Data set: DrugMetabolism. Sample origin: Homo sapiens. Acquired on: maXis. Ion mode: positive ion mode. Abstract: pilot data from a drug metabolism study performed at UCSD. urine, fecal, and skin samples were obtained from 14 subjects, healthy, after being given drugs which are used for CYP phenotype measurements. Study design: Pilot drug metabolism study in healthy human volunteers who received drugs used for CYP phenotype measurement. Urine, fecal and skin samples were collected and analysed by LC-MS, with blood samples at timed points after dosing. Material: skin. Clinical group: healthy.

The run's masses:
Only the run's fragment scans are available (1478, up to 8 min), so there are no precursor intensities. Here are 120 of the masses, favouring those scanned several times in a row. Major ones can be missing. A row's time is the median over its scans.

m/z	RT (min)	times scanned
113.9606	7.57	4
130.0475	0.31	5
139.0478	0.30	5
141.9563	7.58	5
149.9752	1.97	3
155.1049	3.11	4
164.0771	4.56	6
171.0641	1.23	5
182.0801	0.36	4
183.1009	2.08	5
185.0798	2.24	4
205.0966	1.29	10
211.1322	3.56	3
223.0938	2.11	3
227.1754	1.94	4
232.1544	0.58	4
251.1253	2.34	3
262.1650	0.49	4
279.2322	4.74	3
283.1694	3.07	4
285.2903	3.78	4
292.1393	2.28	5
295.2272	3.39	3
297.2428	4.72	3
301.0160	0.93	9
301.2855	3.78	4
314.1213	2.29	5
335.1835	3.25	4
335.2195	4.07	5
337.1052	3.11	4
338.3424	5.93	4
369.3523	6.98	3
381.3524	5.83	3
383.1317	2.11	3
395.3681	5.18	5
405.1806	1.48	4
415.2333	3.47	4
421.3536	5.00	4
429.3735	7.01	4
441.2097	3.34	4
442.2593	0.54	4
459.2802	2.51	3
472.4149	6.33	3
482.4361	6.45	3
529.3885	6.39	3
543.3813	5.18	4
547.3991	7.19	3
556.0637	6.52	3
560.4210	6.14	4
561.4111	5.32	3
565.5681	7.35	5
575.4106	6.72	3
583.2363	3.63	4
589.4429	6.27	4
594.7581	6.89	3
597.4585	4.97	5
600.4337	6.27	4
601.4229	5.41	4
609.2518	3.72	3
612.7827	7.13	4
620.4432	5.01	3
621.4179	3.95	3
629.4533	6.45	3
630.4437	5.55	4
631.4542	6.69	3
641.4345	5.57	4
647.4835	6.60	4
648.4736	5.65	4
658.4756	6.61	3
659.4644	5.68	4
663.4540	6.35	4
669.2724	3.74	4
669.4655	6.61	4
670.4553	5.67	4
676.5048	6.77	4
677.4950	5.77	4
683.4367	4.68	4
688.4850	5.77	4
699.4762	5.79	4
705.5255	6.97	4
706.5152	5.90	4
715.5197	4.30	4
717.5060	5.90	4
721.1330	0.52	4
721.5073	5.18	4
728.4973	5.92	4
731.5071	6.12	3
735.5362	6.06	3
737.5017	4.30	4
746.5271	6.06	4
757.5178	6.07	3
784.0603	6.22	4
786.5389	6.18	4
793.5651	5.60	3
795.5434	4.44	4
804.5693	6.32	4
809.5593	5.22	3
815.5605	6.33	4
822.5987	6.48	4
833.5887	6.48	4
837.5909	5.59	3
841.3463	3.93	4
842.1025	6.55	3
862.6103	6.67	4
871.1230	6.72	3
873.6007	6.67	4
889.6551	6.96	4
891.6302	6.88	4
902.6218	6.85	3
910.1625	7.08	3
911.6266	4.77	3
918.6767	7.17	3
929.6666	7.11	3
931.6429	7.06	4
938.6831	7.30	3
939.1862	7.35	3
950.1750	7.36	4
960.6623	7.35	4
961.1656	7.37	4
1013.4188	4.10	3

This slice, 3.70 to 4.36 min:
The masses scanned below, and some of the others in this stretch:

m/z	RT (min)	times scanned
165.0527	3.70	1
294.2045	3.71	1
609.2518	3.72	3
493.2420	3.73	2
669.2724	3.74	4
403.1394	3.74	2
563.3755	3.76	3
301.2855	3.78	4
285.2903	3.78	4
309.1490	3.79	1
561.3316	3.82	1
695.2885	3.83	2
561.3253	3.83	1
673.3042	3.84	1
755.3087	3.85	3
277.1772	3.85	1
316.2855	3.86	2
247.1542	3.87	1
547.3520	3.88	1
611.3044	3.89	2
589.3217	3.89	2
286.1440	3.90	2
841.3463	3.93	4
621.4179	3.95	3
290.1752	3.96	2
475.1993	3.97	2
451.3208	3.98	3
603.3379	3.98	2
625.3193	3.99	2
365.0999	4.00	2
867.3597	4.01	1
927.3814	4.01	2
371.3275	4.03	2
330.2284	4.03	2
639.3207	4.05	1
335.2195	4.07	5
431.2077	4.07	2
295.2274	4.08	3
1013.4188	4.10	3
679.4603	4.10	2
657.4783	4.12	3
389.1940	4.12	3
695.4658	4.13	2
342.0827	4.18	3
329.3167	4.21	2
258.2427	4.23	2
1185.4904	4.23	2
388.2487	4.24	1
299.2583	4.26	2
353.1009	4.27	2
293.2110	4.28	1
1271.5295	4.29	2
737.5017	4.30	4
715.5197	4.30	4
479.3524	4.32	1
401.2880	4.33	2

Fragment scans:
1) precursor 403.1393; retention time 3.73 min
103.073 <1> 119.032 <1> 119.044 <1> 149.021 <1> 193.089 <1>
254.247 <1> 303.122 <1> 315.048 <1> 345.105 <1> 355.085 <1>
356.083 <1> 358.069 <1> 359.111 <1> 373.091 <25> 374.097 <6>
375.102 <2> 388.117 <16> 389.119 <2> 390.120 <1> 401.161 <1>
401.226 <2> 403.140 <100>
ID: C21H23O8+; most likely C21H22O8 as [M+H]+. No structure assigned. (p = 0.98).
Candidates for C21H22O8 [M+H]+, with the chance of each: 24% Hexamethylquercetagetin, COc1ccc(-c2oc3cc(OC)c(OC)c(OC)c3c(=O)c2OC)cc1OC | 4% COc1ccc(OC)c(-c2cc(=O)c3c(OC)c(OC)c(OC)c(OC)c3o2)c1 | 72% none of these
Annotated peaks: 373.091 C19H17O8+ | 403.140 C21H23O8+ (precursor)

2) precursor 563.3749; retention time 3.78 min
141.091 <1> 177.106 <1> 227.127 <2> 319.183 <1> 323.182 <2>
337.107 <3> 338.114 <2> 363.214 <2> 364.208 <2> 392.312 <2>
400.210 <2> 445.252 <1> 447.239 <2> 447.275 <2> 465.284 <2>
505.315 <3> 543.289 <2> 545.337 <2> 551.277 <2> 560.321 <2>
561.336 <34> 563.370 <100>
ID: Ion formula probably C27H56NaO10+. Another ion of the same compound would help confirm this.

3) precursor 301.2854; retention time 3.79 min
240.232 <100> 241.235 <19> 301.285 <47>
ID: [M+H]+ of C17H36N2O2; probably lauramidopropyl dimethylamine oxide, CCCCCCCCCCCC(=O)NCCC[N+](C)(C)[O-] or a near isomer. (p = 0.76).
Annotated peaks: 240.232 C15H30NO+ | 301.285 C17H37N2O2+ (precursor)

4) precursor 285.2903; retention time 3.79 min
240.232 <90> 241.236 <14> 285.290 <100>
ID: [M+H]+ of C17H36N2O; a weak lead is N-[3-(Dimethylamino)propyl]dodecanamide, CCCCCCCCCCCC(=O)NCCCN(C)C or something close to it. (p = 0.60).
Annotated peaks: 240.232 C15H30NO+ | 285.290 C17H37N2O+ (precursor)

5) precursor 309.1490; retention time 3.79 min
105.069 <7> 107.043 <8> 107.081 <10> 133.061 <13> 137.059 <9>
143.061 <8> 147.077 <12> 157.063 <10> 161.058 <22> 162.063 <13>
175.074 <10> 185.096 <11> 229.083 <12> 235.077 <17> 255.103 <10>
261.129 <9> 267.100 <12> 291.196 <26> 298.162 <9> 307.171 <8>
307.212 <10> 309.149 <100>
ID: Composition C20H21O3+; not identified further. A better scan would help confirm this.

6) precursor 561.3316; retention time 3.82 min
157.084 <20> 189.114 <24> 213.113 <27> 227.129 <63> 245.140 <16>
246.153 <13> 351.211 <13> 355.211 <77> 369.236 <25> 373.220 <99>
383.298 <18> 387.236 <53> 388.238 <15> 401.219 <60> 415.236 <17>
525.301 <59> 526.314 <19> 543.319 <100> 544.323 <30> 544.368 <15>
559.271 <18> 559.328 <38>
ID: Ion formula probably C28H49O11+.
Annotated peaks: 157.084 C8H13O3+ | 213.113 C11H17O4+ | 227.129 C12H19O4+ | 355.211 C19H31O6+ | 373.220 C19H33O7+ | 387.236 C20H35O7+ | 401.219 C20H33O8+ | 525.301 C28H45O9+ | 543.319 C28H47O10+

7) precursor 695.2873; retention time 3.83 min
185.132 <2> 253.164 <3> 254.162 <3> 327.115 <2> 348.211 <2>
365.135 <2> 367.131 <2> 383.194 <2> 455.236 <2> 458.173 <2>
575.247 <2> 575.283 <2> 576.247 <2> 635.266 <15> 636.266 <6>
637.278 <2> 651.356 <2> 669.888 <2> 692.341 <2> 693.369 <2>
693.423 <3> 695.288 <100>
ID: Ion formula probably C32H48NaO15+. (p = 0.83).
Annotated peaks: 185.132 C14H17+ | 253.164 C11H25O6+ | 455.236 C25H36NaO6+ | 695.288 C32H48NaO15+ (precursor)

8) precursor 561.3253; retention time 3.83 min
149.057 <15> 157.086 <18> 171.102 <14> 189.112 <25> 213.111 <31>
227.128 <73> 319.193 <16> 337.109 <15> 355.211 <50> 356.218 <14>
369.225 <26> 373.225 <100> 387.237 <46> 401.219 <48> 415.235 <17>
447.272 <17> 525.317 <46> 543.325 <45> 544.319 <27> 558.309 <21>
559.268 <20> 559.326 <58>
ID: C28H49O11+; most likely C28H48O11 as [M+H]+. No structure assigned. A better scan would help confirm this. (p = 0.77).
Annotated peaks: 157.086 C8H13O3+ | 171.102 C9H15O3+ | 189.112 C9H17O4+ | 213.111 C11H17O4+ | 227.128 C12H19O4+ | 337.109 C13H21O10+ | 355.211 C19H31O6+ | 369.225 C20H33O6+ | 387.237 C20H35O7+ | 401.219 C20H33O8+ | 415.235 C21H35O8+ | 447.272 C26H39O6+

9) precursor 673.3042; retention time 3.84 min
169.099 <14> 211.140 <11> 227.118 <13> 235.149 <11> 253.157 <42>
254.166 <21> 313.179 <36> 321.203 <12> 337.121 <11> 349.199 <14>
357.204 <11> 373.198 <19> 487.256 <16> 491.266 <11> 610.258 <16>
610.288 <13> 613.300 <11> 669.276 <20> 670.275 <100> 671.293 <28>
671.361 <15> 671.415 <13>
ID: Ion formula probably C32H49O15+. Another ion of the same compound would help confirm this.

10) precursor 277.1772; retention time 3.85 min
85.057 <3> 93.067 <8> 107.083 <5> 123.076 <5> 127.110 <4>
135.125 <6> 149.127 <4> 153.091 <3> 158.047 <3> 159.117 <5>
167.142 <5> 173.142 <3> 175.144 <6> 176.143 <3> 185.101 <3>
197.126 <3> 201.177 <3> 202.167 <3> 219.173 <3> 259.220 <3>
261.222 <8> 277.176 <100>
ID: Ion formula probably C15H26NaO3+. A better scan would help confirm this.

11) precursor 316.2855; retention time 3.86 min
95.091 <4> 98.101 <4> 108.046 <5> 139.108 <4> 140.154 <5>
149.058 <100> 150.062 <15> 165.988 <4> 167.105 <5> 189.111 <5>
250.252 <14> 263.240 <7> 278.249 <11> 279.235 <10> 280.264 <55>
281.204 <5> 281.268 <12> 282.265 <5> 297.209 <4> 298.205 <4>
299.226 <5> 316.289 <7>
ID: Composition C18H38NO3+; not identified further. A better scan would help confirm this. Some main peaks are unassigned, so the spectrum may be mixed.

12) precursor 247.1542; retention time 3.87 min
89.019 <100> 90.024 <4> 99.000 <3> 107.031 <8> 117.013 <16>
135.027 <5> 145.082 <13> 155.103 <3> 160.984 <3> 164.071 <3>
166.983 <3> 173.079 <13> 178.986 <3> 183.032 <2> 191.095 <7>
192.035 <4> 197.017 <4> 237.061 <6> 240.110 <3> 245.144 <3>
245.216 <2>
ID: Ion formula probably C12H23O5+. A better scan would help confirm this. Some main peaks are unassigned, so the spectrum may be mixed.

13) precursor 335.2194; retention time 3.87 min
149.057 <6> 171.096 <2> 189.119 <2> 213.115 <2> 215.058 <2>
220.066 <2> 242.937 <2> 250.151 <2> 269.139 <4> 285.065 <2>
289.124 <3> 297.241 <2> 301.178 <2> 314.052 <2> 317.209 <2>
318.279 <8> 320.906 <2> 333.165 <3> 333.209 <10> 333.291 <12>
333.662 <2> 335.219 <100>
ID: Ion formula probably C18H32NaO4+. A better scan would help confirm this.

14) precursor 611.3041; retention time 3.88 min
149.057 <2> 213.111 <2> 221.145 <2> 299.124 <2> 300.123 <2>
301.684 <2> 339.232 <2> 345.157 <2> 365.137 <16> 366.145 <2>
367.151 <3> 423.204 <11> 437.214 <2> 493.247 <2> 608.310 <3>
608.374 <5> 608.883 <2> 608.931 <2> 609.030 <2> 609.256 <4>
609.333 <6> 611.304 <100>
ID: Composition C29H48NaO12+; not identified further. Another ion of the same compound would help confirm this.

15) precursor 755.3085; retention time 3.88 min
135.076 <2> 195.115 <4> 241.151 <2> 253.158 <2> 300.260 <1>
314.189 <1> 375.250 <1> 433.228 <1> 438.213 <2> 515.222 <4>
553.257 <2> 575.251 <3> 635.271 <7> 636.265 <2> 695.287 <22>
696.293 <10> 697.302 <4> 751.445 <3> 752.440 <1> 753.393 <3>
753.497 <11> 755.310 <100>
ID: Ion formula probably C34H52NaO17+. (p = 0.66).
Annotated peaks: 433.228 C17H37O12+ | 515.222 C26H36NaO9+ | 755.310 C34H52NaO17+ (precursor)

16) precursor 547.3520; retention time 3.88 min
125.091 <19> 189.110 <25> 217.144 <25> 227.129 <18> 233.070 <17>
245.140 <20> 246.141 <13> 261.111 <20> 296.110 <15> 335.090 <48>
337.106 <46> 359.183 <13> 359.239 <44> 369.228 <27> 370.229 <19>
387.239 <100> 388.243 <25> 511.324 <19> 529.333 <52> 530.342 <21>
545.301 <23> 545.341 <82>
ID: Ion formula probably C28H51O10+. A better scan would help confirm this.

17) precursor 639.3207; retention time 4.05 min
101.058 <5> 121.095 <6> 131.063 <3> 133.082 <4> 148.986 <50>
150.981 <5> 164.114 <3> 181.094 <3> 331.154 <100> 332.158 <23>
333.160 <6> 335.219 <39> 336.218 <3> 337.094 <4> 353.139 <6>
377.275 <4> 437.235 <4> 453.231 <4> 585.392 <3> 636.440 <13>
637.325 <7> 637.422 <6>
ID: Composition C28H56NaO10S2+; not identified further. A better scan would help confirm this. (p = 0.91).
Annotated peaks: 101.058 C5H9O2+ | 148.986 C2H6NaO4S+ | 353.139 C12H26NaO10+

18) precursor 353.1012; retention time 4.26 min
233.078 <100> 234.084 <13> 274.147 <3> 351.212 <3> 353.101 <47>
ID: C18H18NaO6+; most likely C18H18O6 as [M+Na]+. No structure assigned. (p = 0.73).
Candidates for C18H18O6 [M+Na]+, with the chance of each: 19% O=C(OCCOCCOC(=O)c1ccccc1O)c1ccccc1 (in silico) | 81% none of these

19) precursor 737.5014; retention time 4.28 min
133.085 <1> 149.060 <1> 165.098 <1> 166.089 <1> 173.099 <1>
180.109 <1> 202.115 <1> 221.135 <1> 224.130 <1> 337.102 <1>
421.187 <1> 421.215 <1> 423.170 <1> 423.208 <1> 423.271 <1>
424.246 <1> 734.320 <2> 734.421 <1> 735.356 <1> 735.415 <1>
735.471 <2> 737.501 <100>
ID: Ion formula probably C36H74NaO13+. Another ion of the same compound would help confirm this.

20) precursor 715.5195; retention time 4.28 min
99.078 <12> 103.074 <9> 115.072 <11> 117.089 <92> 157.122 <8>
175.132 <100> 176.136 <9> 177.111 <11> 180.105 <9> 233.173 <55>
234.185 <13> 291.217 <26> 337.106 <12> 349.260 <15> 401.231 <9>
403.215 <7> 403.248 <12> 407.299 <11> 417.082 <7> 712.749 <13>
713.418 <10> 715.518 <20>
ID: Tentatively PPG (12), CC(O)COC(C)COC(C)COC(C)COC(C)COC(C)COC(C)COC(C)COC(C)COC(C)COC(C)COC(C)CO (C36H74O13, [M+H]+). (p = 0.69). Class: Organooxygen compounds.
Candidates for C36H74O13 [M+H]+, with the chance of each: 69% PPG (12), CC(O)COC(C)COC(C)COC(C)COC(C)COC(C)COC(C)COC(C)COC(C)COC(C)COC(C)COC(C)CO | 31% none of these
Annotated peaks: 103.074 C5H11O2+ | 117.089 C6H13O2+ | 157.122 C9H17O2+ | 175.132 C9H19O3+ | 177.111 C8H17O4+ | 233.173 C12H25O4+ | 291.217 C15H31O5+ | 349.260 C18H37O6+ | 403.215 C16H35O11+ | 407.299 C21H43O7+ | 715.518 C36H75O13+ (precursor)

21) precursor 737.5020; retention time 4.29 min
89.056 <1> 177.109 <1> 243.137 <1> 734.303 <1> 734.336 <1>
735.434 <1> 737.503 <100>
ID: Comes out with scan 20, and the two masses fit one molecule, C36H74O13, as [M+H]+ there and [M+Na]+ here. So this ion is probably C36H74NaO13+.

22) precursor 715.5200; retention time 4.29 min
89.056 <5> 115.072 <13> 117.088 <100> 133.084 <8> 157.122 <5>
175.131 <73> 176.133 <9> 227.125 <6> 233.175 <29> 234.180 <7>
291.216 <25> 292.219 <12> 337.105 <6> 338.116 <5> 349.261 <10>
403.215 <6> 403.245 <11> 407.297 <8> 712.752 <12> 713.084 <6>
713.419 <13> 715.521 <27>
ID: Tentatively PPG (12), CC(O)COC(C)COC(C)COC(C)COC(C)COC(C)COC(C)COC(C)COC(C)COC(C)COC(C)COC(C)CO (C36H74O13, [M+H]+).

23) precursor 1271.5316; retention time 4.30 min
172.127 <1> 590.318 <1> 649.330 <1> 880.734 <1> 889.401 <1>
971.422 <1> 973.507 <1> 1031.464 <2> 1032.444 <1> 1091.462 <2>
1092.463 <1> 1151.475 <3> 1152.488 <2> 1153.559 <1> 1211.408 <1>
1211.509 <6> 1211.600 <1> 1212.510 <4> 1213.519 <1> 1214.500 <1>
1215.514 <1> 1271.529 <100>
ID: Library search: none. Formula: undetermined. Neutral losses: C2H4O2 to 1211.509, C6H12O6 to 1091.462.

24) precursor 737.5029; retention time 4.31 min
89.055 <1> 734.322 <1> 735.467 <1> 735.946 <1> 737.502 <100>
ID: Elutes with scan 20, and the two masses fit one molecule, C36H74O13, as [M+H]+ there and [M+Na]+ here. The ion is then C36H74NaO13+.

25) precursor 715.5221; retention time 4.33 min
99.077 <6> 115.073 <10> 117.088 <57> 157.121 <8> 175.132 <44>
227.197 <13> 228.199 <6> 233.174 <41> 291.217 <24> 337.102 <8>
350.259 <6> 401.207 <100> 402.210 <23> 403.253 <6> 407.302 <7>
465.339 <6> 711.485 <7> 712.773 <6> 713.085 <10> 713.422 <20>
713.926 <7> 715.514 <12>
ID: Ion formula probably C36H75O13+. Some main peaks are unassigned, so the spectrum may be mixed.

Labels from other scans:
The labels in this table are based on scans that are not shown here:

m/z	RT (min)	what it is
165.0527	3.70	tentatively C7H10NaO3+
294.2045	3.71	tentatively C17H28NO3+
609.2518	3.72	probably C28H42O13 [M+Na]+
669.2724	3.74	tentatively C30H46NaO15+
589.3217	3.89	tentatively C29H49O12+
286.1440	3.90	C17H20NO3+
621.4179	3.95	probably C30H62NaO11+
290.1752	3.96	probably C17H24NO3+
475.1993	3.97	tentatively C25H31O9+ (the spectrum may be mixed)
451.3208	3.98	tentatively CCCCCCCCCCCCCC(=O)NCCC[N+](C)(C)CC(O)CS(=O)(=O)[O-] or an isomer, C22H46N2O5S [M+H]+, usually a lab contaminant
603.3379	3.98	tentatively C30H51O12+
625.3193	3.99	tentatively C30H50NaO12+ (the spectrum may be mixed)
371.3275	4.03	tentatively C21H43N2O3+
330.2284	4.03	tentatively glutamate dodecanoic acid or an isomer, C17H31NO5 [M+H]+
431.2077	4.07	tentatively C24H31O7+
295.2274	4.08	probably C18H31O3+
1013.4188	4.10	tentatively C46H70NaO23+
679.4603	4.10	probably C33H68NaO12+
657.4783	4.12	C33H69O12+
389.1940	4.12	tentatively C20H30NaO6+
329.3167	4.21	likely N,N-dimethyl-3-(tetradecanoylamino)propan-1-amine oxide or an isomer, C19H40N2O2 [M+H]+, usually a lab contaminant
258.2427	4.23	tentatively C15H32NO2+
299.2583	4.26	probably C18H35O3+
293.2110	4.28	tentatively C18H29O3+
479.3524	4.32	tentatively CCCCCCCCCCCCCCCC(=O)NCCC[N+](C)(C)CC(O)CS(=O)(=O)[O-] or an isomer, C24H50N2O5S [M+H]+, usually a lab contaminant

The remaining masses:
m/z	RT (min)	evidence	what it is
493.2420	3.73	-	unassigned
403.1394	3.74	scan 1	probably C21H22O8 [M+H]+
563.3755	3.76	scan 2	tentatively C27H56NaO10+
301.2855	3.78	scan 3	likely lauramidopropyl dimethylamine oxide or an isomer, C17H36N2O2 [M+H]+, usually a lab contaminant
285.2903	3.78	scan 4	tentatively N-[3-(Dimethylamino)propyl]dodecanamide or an isomer, C17H36N2O [M+H]+, usually a lab contaminant
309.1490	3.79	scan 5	probably C20H21O3+
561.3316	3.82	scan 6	tentatively C28H49O11+
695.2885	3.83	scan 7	tentatively C32H48NaO15+
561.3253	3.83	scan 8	probably C28H48O11 [M+H]+
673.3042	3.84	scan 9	tentatively C32H49O15+
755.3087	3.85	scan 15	tentatively C34H52NaO17+
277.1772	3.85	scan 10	tentatively C15H26NaO3+
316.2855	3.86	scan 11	probably C18H38NO3+ (the spectrum may be mixed)
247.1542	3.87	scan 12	tentatively C12H23O5+ (the spectrum may be mixed)
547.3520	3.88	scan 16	tentatively C28H51O10+
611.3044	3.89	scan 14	probably C29H48NaO12+
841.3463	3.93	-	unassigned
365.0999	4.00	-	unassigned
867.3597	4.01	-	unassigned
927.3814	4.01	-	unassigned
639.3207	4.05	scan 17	probably C28H56NaO10S2+
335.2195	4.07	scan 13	tentatively C18H32NaO4+
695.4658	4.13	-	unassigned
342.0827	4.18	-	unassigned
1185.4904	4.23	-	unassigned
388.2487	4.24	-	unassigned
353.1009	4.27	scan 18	probably C18H18O6 [M+Na]+
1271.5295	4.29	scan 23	unassigned
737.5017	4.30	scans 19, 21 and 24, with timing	probably [M+Na]+ of the molecule that gives 715.5197 (tentatively PPG (12)), usually a lab contaminant
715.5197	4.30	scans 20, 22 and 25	tentatively PPG (12), C36H74O13 [M+H]+, usually a lab contaminant
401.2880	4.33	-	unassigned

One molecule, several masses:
- At 4.30 min, 2 masses probably come from one molecule, tentatively PPG (12) (C36H74O13), usually a lab contaminant: 715.5197 [M+H]+ and 737.5017 [M+Na]+.